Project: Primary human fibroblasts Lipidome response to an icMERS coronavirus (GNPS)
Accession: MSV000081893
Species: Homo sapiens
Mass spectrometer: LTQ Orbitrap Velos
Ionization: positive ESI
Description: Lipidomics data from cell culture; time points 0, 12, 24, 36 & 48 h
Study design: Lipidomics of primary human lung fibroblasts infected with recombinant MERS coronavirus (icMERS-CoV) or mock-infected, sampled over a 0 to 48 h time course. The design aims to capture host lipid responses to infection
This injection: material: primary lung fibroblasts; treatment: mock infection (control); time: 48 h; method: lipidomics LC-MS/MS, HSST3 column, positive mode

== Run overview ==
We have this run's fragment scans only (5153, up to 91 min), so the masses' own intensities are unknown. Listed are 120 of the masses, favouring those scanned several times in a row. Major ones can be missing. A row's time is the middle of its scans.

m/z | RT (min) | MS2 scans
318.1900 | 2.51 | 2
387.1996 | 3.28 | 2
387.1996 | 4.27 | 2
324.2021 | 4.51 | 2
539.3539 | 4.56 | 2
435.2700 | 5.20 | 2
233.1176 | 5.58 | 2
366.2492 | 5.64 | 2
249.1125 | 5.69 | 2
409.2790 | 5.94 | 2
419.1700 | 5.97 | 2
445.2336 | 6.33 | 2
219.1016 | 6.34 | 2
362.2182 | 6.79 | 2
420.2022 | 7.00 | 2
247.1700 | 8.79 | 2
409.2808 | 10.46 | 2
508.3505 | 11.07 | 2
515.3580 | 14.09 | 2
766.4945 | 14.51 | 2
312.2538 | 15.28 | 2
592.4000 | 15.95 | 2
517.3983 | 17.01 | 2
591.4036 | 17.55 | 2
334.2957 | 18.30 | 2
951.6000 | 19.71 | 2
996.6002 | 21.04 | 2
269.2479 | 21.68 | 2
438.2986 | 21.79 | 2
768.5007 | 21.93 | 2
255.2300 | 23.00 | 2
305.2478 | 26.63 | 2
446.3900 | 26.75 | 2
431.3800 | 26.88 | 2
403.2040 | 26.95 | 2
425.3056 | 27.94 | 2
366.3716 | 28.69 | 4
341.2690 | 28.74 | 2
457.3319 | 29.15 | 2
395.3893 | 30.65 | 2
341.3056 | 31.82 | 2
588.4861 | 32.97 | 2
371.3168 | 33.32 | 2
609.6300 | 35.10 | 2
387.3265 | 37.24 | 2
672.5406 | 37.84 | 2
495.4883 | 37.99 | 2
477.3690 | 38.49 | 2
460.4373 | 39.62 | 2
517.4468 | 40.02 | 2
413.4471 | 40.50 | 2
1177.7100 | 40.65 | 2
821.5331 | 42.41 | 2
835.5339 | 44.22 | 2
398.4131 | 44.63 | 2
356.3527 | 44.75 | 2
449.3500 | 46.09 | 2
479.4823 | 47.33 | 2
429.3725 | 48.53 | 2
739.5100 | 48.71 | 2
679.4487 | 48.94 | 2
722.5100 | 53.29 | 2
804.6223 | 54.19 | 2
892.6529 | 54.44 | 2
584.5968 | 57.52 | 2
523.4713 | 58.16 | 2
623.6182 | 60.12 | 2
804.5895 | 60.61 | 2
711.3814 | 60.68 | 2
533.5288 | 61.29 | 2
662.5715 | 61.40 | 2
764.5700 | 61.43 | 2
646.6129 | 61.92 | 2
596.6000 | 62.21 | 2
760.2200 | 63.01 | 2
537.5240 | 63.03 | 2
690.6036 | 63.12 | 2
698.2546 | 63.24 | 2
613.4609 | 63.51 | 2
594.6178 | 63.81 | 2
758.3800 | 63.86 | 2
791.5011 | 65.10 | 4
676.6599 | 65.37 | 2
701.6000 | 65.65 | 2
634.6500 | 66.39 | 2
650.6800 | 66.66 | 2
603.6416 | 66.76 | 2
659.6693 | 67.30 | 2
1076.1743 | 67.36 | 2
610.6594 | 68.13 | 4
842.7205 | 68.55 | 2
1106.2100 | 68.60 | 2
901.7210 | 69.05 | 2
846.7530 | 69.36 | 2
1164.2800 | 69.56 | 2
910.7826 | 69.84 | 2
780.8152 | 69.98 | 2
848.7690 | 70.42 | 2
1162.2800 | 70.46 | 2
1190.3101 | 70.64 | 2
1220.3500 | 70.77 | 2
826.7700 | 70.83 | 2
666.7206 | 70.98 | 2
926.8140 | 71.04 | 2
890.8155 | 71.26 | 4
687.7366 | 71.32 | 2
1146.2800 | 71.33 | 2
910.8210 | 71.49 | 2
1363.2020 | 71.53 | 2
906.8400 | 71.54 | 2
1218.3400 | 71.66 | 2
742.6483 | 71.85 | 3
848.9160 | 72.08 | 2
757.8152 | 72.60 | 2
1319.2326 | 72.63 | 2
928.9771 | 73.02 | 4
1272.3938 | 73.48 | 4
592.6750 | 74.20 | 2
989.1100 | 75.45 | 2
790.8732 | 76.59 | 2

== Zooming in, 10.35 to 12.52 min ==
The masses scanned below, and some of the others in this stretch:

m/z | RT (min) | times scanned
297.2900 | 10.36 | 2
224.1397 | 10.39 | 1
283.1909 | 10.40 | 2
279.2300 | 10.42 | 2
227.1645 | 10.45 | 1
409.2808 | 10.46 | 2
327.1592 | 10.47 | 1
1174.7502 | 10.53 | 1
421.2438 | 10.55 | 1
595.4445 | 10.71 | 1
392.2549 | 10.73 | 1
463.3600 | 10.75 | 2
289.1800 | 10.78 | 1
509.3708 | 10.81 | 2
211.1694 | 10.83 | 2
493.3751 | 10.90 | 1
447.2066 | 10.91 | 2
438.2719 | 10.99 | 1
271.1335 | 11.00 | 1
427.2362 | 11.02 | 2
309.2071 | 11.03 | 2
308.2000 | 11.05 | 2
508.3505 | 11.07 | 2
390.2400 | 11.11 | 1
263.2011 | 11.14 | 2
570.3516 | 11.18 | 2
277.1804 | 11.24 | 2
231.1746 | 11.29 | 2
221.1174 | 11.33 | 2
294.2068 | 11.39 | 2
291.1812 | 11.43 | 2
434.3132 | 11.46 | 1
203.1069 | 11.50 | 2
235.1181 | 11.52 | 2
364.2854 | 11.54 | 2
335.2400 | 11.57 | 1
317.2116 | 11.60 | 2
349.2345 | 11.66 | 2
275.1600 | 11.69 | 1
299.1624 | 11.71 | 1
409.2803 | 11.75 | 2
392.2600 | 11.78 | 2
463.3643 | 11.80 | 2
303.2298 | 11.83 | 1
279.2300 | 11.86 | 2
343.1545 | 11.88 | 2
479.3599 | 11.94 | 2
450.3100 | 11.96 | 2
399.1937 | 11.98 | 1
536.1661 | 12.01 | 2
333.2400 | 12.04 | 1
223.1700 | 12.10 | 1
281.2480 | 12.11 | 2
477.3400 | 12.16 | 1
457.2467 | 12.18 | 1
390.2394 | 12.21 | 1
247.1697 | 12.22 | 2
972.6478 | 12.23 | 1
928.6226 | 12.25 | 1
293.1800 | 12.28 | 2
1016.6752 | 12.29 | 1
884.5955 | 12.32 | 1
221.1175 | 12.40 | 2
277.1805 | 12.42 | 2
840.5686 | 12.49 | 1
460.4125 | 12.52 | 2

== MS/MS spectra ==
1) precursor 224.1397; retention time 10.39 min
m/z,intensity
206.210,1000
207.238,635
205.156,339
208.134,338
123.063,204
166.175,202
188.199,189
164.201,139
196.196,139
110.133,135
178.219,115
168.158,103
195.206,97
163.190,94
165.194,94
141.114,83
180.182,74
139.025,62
Best ion formula, uncertain: C11H18N3O2+. A better scan would help confirm this. Some main peaks are unassigned, so the spectrum may be mixed.

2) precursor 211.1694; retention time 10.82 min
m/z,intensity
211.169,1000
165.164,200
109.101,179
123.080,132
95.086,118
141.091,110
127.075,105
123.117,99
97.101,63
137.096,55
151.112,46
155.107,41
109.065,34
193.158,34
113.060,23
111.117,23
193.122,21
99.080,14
Likely formula C13H22O2 ([M+H]+, ion C13H23O2+). (p = 0.98).
Possible structures for C13H22O2 [M+H]+ (probability):
- 2-heptyl-3,4-dimethyl-2H-furan-5-one, CCCCCCCC1OC(=O)C(C)=C1C, p=0.17
- 5-methyl-3-(5-methylheptyl)furan-2(5H)-one, CCC(C)CCCCC1=CC(C)OC1=O, p=0.04
- 3-nonylideneoxolan-2-one, CCCCCCCCC=C1CCOC1=O, p=0.03
- something else, p=0.76
Fragment ions:
- 95.086 C7H11+
- 97.101 C7H13+
- 99.080 C6H11O+
- 109.065 C7H9O+
- 109.101 C8H13+
- 111.117 C8H15+
- 113.060 C6H9O2+ (C7H14 lost)
- 123.080 C8H11O+ (C5H12O lost)
- 123.117 C9H15+ (C4H8O2 lost)
- 127.075 C7H11O2+ (C6H12 lost)
- 137.096 C9H13O+ (C4H10O lost)
- 141.091 C8H13O2+ (C5H10 lost)
- 151.112 C10H15O+ (C3H8O lost)
- 155.107 C9H15O2+ (C4H8 lost)
- 165.164 C12H21+ (CH2O2 lost)
- 193.158 C13H21O+ (H2O lost)
- 211.169 precursor

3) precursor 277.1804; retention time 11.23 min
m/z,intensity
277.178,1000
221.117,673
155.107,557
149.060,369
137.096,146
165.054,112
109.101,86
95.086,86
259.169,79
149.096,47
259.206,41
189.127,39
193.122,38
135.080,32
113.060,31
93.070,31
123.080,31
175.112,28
Composition C17H25O3+; not identified further. (p = 0.97).
Fragment ions:
- 93.070 C7H9+
- 95.086 C7H11+
- 109.101 C8H13+
- 113.060 C6H9O2+
- 123.080 C8H11O+
- 135.080 C9H11O+
- 137.096 C9H13O+
- 149.060 C9H9O2+
- 149.096 C10H13O+
- 155.107 C9H15O2+
- 165.054 C9H9O3+
- 175.112 C12H15O+
- 189.127 C13H17O+ (C4H8O2 lost)
- 193.122 C12H17O2+ (C5H8O lost)
- 221.117 C13H17O3+ (C4H8 lost)
- 259.169 C17H23O2+ (H2O lost)
- 277.178 precursor

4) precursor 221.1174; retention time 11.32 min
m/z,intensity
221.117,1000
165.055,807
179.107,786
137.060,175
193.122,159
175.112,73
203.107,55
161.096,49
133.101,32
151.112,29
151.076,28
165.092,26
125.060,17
Composition C13H17O3+; not identified further. (p = 1.00).
Fragment ions:
- 137.060 C8H9O2+ (C5H8O lost)
- 161.096 C11H13O+ (C2H4O2 lost)
- 165.055 C9H9O3+ (C4H8 lost)
- 175.112 C12H15O+ (CH2O2 lost)
- 179.107 C11H15O2+ (C2H2O lost)
- 193.122 C12H17O2+ (CO lost)
- 203.107 C13H15O2+ (H2O lost)
- 221.117 precursor

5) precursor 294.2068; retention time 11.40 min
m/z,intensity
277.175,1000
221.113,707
Best ion formula, uncertain: C17H28NO3+. Some main peaks are unassigned, so the spectrum may be mixed.

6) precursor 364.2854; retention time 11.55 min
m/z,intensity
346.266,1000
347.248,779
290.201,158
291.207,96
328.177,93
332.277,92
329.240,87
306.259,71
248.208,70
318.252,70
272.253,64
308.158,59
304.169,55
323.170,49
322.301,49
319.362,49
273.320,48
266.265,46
Best ion formula, uncertain: C22H38NO3+. A better scan would help confirm this.

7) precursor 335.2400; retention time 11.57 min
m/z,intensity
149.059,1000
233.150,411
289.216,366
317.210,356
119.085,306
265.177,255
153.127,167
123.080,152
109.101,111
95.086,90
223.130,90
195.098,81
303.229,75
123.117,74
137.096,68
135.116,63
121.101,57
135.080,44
Small ions: 135.116 C10H15+, 123.117 C9H15+, 121.101 C9H13+, 119.085 C9H11+, 109.101 C8H13+, 95.086 C7H11+. No formula scored well. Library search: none.

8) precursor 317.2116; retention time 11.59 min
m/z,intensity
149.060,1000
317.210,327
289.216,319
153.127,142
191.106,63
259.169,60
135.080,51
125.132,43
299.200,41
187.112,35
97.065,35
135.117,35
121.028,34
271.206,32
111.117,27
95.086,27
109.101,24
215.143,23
Composition C20H29O3+; not identified further. (p = 0.99).
Fragment ions:
- 125.132 C9H17+
- 135.080 C9H11O+
- 149.060 C9H9O2+
- 153.127 C10H17O+
- 191.106 C12H15O2+
- 259.169 C17H23O2+ (C3H6O lost)
- 289.216 C19H29O2+ (CO lost)
- 299.200 C20H27O2+ (H2O lost)
- 317.210 precursor

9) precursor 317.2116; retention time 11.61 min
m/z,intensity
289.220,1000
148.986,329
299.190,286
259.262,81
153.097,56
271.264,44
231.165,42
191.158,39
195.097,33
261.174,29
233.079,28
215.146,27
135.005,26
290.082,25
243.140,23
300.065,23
Composition C20H29O3+; not identified further. A better scan would help confirm this.

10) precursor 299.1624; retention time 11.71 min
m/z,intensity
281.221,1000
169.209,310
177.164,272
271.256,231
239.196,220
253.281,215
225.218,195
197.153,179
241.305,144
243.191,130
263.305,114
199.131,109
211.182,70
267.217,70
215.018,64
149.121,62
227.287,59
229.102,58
Best ion formula, uncertain: C17H24NaO3+. Another ion of the same compound would help confirm this. Some main peaks are unassigned, so the spectrum may be mixed.

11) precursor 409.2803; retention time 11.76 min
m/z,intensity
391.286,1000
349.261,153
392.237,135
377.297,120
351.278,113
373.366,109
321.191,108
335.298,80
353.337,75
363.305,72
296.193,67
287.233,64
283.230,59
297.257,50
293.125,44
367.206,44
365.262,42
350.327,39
Best ion formula, uncertain: C21H37N4O4+. Another ion of the same compound would help confirm this. Some main peaks are unassigned, so the spectrum may be mixed.

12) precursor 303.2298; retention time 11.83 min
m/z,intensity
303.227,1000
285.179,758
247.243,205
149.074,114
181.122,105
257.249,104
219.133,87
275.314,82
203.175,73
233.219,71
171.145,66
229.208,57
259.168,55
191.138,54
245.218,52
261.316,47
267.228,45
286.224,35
Best ion formula, uncertain: C18H32NaO2+. Another ion of the same compound would help confirm this.

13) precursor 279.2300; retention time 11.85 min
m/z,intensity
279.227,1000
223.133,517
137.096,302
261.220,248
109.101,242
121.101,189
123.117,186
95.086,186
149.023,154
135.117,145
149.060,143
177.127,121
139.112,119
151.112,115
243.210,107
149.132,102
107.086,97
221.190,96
Composition C18H31O2+; not identified further. (p = 1.00).
Fragment ions:
- 95.086 C7H11+
- 107.086 C8H11+
- 109.101 C8H13+
- 121.101 C9H13+
- 123.117 C9H15+
- 135.117 C10H15+
- 137.096 C9H13O+
- 139.112 C9H15O+
- 149.132 C11H17+
- 151.112 C10H15O+
- 177.127 C12H17O+
- 221.190 C15H25O+ (C3H6O lost)
- 243.210 C18H27+ (2 H2O lost)
- 261.220 C18H29O+ (H2O lost)

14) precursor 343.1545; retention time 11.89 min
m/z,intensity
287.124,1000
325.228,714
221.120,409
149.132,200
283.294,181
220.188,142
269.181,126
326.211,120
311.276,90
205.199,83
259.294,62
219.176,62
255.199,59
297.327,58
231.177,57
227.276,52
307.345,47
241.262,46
Best ion formula, uncertain: C20H23O5+. Some main peaks are unassigned, so the spectrum may be mixed.

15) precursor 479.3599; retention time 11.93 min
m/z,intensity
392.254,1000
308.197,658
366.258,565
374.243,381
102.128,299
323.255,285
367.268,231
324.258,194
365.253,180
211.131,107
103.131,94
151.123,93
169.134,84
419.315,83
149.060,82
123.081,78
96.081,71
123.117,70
Small ions: 151.123 C9H15N2+, 123.117 C9H15+, 102.128 C6H16N+, 96.081 C6H10N+. No formula scored well. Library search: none.

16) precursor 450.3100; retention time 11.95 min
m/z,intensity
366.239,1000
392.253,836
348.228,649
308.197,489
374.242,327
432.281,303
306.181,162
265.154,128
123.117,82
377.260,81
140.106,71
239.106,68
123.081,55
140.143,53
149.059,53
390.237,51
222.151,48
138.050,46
Small ions: 140.143 C9H18N+, 123.117 C9H15+. No formula scored well. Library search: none.

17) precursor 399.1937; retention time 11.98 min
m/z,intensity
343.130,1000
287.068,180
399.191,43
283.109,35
Losses from the precursor: C4H8 to 343.130. Tentative formulas, best first: C20H32O6P+, score 0.21. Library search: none.

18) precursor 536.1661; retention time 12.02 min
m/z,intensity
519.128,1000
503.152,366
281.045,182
Reads as siloxane background ion. A better scan would help confirm this. (p = 0.93)

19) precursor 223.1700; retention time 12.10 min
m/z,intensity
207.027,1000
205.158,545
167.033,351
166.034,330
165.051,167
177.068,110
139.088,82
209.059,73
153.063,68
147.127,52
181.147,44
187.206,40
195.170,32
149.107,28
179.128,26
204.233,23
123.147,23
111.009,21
Reads as siloxane background ion. A better scan would help confirm this. (p = 0.93)

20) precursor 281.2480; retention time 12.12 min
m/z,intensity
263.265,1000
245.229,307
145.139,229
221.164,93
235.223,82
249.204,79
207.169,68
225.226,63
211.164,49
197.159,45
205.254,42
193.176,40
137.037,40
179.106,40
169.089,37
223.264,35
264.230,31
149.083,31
Best ion formula, uncertain: C18H33O2+. A better scan would help confirm this. Some main peaks are unassigned, so the spectrum may be mixed.

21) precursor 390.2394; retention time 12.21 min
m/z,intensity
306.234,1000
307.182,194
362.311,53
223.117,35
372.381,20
Best ion formula, uncertain: C21H32N3O4+. A better scan would help confirm this. Some main peaks are unassigned, so the spectrum may be mixed.

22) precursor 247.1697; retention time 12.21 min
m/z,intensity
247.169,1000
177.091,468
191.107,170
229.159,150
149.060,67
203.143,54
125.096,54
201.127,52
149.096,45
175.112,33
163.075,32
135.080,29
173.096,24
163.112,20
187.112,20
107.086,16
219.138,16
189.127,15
Composition C16H23O2+; not identified further. (p = 1.00).
Fragment ions:
- 125.096 C8H13O+
- 135.080 C9H11O+
- 149.060 C9H9O2+ (C7H14 lost)
- 149.096 C10H13O+ (C6H10O lost)
- 163.075 C10H11O2+ (C6H12 lost)
- 163.112 C11H15O+ (C5H8O lost)
- 173.096 C12H13O+ (C4H10O lost)
- 175.112 C12H15O+ (C4H8O lost)
- 177.091 C11H13O2+ (C5H10 lost)
- 187.112 C13H15O+ (C3H8O lost)
- 191.107 C12H15O2+ (C4H8 lost)
- 201.127 C14H17O+ (C2H6O lost)
- 203.143 C14H19O+ (C2H4O lost)
- 229.159 C16H21O+ (H2O lost)
- 247.169 precursor

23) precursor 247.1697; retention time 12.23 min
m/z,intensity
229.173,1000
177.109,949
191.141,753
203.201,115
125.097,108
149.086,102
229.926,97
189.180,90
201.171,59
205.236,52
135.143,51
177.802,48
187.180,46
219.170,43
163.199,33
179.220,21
Composition C16H23O2+; not identified further. A better scan would help confirm this. Some main peaks are unassigned, so the spectrum may be mixed.

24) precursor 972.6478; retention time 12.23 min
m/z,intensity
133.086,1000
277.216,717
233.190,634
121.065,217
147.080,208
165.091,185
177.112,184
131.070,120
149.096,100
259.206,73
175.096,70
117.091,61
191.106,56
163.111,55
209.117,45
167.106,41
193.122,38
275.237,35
Likely formula C48H90O18 ([M+NH4]+, ion C48H94NO18+). (p = 0.71).
Possible structures for C48H90O18 [M+NH4]+ (probability):
- CC(C)(C)CC(C)(C)c1ccc(OCCOCCOCCOCCOCCOCCOCCOCCOCCOCCOCCOCCOCCOCCOCCOCCOCCO)cc1, p=0.20
- CCCCCCCCc1ccc(OCCOCCOCCOCCOCCOCCOCCOCCOCCOCCOCCOCCOCCOCCOCCOCCOCCO)cc1, p=0.18
- something else, p=0.62
Fragment ions:
- 117.091 C6H13O2+
- 121.065 C8H9O+
- 131.070 C6H11O3+
- 133.086 C6H13O3+
- 147.080 C10H11O+
- 149.096 C10H13O+
- 163.111 C11H15O+
- 165.091 C10H13O2+
- 167.106 C10H15O2+
- 175.096 C8H15O4+
- 177.112 C8H17O4+
- 191.106 C12H15O2+
- 209.117 C12H17O3+
- 233.190 C16H25O+
- 259.206 C18H27O+
- 277.216 C18H29O2+

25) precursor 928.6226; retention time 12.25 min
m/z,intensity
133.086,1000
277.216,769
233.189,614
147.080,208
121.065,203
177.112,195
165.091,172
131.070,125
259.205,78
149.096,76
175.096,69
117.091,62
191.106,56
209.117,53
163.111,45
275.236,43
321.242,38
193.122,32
Likely formula C46H86O17 ([M+NH4]+, ion C46H90NO17+). (p = 0.76).
Possible structures for C46H86O17 [M+NH4]+ (probability):
- CC(C)(C)CC(C)(C)c1ccc(OCCOCCOCCOCCOCCOCCOCCOCCOCCOCCOCCOCCOCCOCCOCCOCCO)cc1, p=0.27
- CCCCCCCCc1ccc(OCCOCCOCCOCCOCCOCCOCCOCCOCCOCCOCCOCCOCCOCCOCCOCCO)cc1, p=0.13
- something else, p=0.60
Fragment ions:
- 117.091 C6H13O2+
- 121.065 C8H9O+
- 131.070 C6H11O3+
- 133.086 C6H13O3+
- 147.080 C10H11O+
- 149.096 C10H13O+
- 163.111 C11H15O+
- 165.091 C10H13O2+
- 175.096 C8H15O4+
- 177.112 C8H17O4+
- 191.106 C12H15O2+
- 209.117 C12H17O3+
- 233.189 C16H25O+
- 259.205 C18H27O+
- 275.236 C19H31O+
- 277.216 C18H29O2+

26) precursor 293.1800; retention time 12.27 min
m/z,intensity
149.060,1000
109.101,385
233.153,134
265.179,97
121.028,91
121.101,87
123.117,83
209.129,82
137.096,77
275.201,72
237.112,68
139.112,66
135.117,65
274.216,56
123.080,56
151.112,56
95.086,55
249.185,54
Small ions: 135.117 C10H15+, 123.117 C9H15+, 121.101 C9H13+, 109.101 C8H13+, 95.086 C7H11+. No formula scored well. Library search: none.

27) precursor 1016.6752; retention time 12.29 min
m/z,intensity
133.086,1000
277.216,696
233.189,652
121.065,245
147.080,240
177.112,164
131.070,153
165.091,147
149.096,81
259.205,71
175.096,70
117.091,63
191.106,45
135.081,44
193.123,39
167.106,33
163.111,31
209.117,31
Likely formula C50H94O19 ([M+NH4]+, ion C50H98NO19+). (p = 0.73).
Possible structures for C50H94O19 [M+NH4]+ (probability):
- CC(C)(C)CC(C)(C)c1ccc(OCCOCCOCCOCCOCCOCCOCCOCCOCCOCCOCCOCCOCCOCCOCCOCCOCCOCCO)cc1, p=0.16
- CCCCCCCCc1ccc(OCCOCCOCCOCCOCCOCCOCCOCCOCCOCCOCCOCCOCCOCCOCCOCCOCCOCCO)cc1, p=0.16
- something else, p=0.68
Fragment ions:
- 117.091 C6H13O2+
- 121.065 C8H9O+
- 131.070 C6H11O3+
- 133.086 C6H13O3+
- 135.081 C9H11O+
- 147.080 C10H11O+
- 149.096 C10H13O+
- 165.091 C10H13O2+
- 175.096 C8H15O4+
- 177.112 C8H17O4+
- 191.106 C12H15O2+
- 233.189 C16H25O+
- 259.205 C18H27O+
- 277.216 C18H29O2+

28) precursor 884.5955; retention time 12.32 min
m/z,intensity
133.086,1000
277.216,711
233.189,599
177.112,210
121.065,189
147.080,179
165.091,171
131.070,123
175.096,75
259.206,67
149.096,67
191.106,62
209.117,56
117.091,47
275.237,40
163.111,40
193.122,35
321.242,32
Likely formula C44H82O16 ([M+NH4]+, ion C44H86NO16+). (p = 0.72).
Possible structures for C44H82O16 [M+NH4]+ (probability):
- CC(C)(C)CC(C)(C)c1ccc(OCCOCCOCCOCCOCCOCCOCCOCCOCCOCCOCCOCCOCCOCCOCCO)cc1, p=0.31
- CCCCCCCCc1ccc(OCCOCCOCCOCCOCCOCCOCCOCCOCCOCCOCCOCCOCCOCCOCCO)cc1, p=0.12
- something else, p=0.57
Fragment ions:
- 117.091 C6H13O2+
- 121.065 C8H9O+
- 131.070 C6H11O3+
- 133.086 C6H13O3+
- 147.080 C10H11O+
- 149.096 C10H13O+
- 165.091 C10H13O2+
- 175.096 C8H15O4+
- 177.112 C8H17O4+
- 191.106 C12H15O2+
- 209.117 C12H17O3+
- 233.189 C16H25O+
- 259.206 C18H27O+
- 277.216 C18H29O2+

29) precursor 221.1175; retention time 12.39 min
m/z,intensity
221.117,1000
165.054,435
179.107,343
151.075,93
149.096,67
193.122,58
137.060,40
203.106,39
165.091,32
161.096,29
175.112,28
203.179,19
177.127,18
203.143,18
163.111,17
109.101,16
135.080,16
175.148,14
Composition C13H17O3+; not identified further. (p = 1.00).
Fragment ions:
- 137.060 C8H9O2+ (C5H8O lost)
- 149.096 C10H13O+ (C3H4O2 lost)
- 151.075 C9H11O2+ (C4H6O lost)
- 161.096 C11H13O+ (C2H4O2 lost)
- 165.054 C9H9O3+ (C4H8 lost)
- 165.091 C10H13O2+ (C3H4O lost)
- 175.112 C12H15O+ (CH2O2 lost)
- 177.127 C12H17O+ (CO2 lost)
- 179.107 C11H15O2+ (C2H2O lost)
- 193.122 C12H17O2+ (CO lost)
- 203.106 C13H15O2+ (H2O lost)
- 221.117 precursor

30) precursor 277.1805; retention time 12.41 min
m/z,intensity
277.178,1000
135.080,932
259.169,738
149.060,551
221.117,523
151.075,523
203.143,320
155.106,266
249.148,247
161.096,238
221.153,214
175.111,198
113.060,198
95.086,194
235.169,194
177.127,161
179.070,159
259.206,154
Composition C17H25O3+; not identified further. (p = 0.99).
Fragment ions:
- 95.086 C7H11+
- 113.060 C6H9O2+
- 135.080 C9H11O+
- 149.060 C9H9O2+
- 151.075 C9H11O2+
- 155.106 C9H15O2+
- 161.096 C11H13O+
- 175.111 C12H15O+
- 177.127 C12H17O+
- 179.070 C10H11O3+ (C7H14 lost)
- 203.143 C14H19O+ (C3H6O2 lost)
- 221.117 C13H17O3+ (C4H8 lost)
- 221.153 C14H21O2+ (C3H4O lost)
- 235.169 C15H23O2+ (C2H2O lost)
- 249.148 C15H21O3+ (C2H4 lost)
- 259.169 C17H23O2+ (H2O lost)
- 277.178 precursor

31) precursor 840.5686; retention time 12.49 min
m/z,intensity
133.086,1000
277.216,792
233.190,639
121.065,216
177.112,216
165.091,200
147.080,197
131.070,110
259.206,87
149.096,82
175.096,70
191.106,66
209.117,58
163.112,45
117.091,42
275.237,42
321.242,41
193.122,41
[M+NH4]+ of C42H78O15; a weak lead is Triton X-100.14, CC(C)(C)CC(C)(C)c1ccc(OCCOCCOCCOCCOCCOCCOCCOCCOCCOCCOCCOCCOCCOCCO)cc1 or something close to it. (p = 0.51).
Possible structures for C42H78O15 [M+NH4]+ (probability):
- Triton X-100.14, CC(C)(C)CC(C)(C)c1ccc(OCCOCCOCCOCCOCCOCCOCCOCCOCCOCCOCCOCCOCCOCCO)cc1, p=0.35
- CCCCCCCCc1ccc(OCCOCCOCCOCCOCCOCCOCCOCCOCCOCCOCCOCCOCCOCCO)cc1, p=0.15
- something else, p=0.50
Fragment ions:
- 117.091 C6H13O2+
- 121.065 C8H9O+
- 131.070 C6H11O3+
- 133.086 C6H13O3+
- 147.080 C10H11O+
- 149.096 C10H13O+
- 163.112 C11H15O+
- 165.091 C10H13O2+
- 175.096 C8H15O4+
- 177.112 C8H17O4+
- 191.106 C12H15O2+
- 193.122 C12H17O2+
- 209.117 C12H17O3+
- 233.190 C16H25O+
- 259.206 C18H27O+
- 275.237 C19H31O+
- 277.216 C18H29O2+
- 321.242 C20H33O3+

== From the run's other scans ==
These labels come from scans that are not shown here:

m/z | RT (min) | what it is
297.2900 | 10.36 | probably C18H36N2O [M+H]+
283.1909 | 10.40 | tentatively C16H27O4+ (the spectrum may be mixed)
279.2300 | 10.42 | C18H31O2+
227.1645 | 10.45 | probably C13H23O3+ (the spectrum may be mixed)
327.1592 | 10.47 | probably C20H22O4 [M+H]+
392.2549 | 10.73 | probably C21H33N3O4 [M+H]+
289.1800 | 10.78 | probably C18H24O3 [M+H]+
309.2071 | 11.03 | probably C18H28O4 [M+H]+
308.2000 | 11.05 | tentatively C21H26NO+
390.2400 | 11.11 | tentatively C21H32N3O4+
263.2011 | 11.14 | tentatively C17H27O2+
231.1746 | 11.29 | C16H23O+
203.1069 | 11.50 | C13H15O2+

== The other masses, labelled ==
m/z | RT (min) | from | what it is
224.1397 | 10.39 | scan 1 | tentatively C11H18N3O2+ (the spectrum may be mixed)
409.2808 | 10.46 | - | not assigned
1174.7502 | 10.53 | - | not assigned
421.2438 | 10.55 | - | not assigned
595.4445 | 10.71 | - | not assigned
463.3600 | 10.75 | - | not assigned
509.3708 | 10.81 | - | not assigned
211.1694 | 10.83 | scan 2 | probably C13H22O2 [M+H]+
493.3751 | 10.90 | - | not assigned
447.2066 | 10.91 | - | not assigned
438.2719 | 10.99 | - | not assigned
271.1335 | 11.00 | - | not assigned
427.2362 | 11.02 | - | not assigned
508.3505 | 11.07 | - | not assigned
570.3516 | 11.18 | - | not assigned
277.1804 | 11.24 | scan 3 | C17H25O3+
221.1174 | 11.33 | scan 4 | C13H17O3+
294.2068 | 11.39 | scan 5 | tentatively C17H28NO3+ (the spectrum may be mixed)
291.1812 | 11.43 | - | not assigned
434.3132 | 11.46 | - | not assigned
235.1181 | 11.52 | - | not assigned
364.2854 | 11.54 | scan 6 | tentatively C22H38NO3+
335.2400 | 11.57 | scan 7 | not assigned
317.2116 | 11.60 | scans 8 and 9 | C20H29O3+
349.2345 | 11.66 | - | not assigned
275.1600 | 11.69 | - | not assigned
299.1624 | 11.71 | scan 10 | tentatively C17H24NaO3+ (the spectrum may be mixed)
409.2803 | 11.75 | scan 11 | tentatively C21H37N4O4+ (the spectrum may be mixed)
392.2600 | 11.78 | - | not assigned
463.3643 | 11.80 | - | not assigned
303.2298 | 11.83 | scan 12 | tentatively C18H32NaO2+
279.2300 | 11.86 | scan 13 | C18H31O2+
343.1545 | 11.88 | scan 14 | tentatively C20H23O5+ (the spectrum may be mixed)
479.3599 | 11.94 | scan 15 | not assigned
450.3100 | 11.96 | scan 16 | not assigned
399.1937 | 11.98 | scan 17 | not assigned
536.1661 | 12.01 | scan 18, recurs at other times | probably a siloxane background ion (perhaps background, or a peak's tail)
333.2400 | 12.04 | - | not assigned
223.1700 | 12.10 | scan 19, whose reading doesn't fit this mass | not assigned
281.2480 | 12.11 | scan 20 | tentatively C18H33O2+ (the spectrum may be mixed)
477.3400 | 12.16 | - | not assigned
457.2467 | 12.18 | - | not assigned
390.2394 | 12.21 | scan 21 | tentatively C21H32N3O4+ (the spectrum may be mixed)
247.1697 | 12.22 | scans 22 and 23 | C16H23O2+
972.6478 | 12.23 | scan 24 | probably C48H90O18 [M+NH4]+
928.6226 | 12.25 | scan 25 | probably C46H86O17 [M+NH4]+
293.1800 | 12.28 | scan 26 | not assigned
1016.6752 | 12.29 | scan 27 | probably C50H94O19 [M+NH4]+
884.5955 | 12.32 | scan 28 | probably C44H82O16 [M+NH4]+
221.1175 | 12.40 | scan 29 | C13H17O3+
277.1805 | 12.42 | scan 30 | C17H25O3+
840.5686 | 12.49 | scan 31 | tentatively Triton X-100.14 or an isomer, C42H78O15 [M+NH4]+, usually a lab contaminant
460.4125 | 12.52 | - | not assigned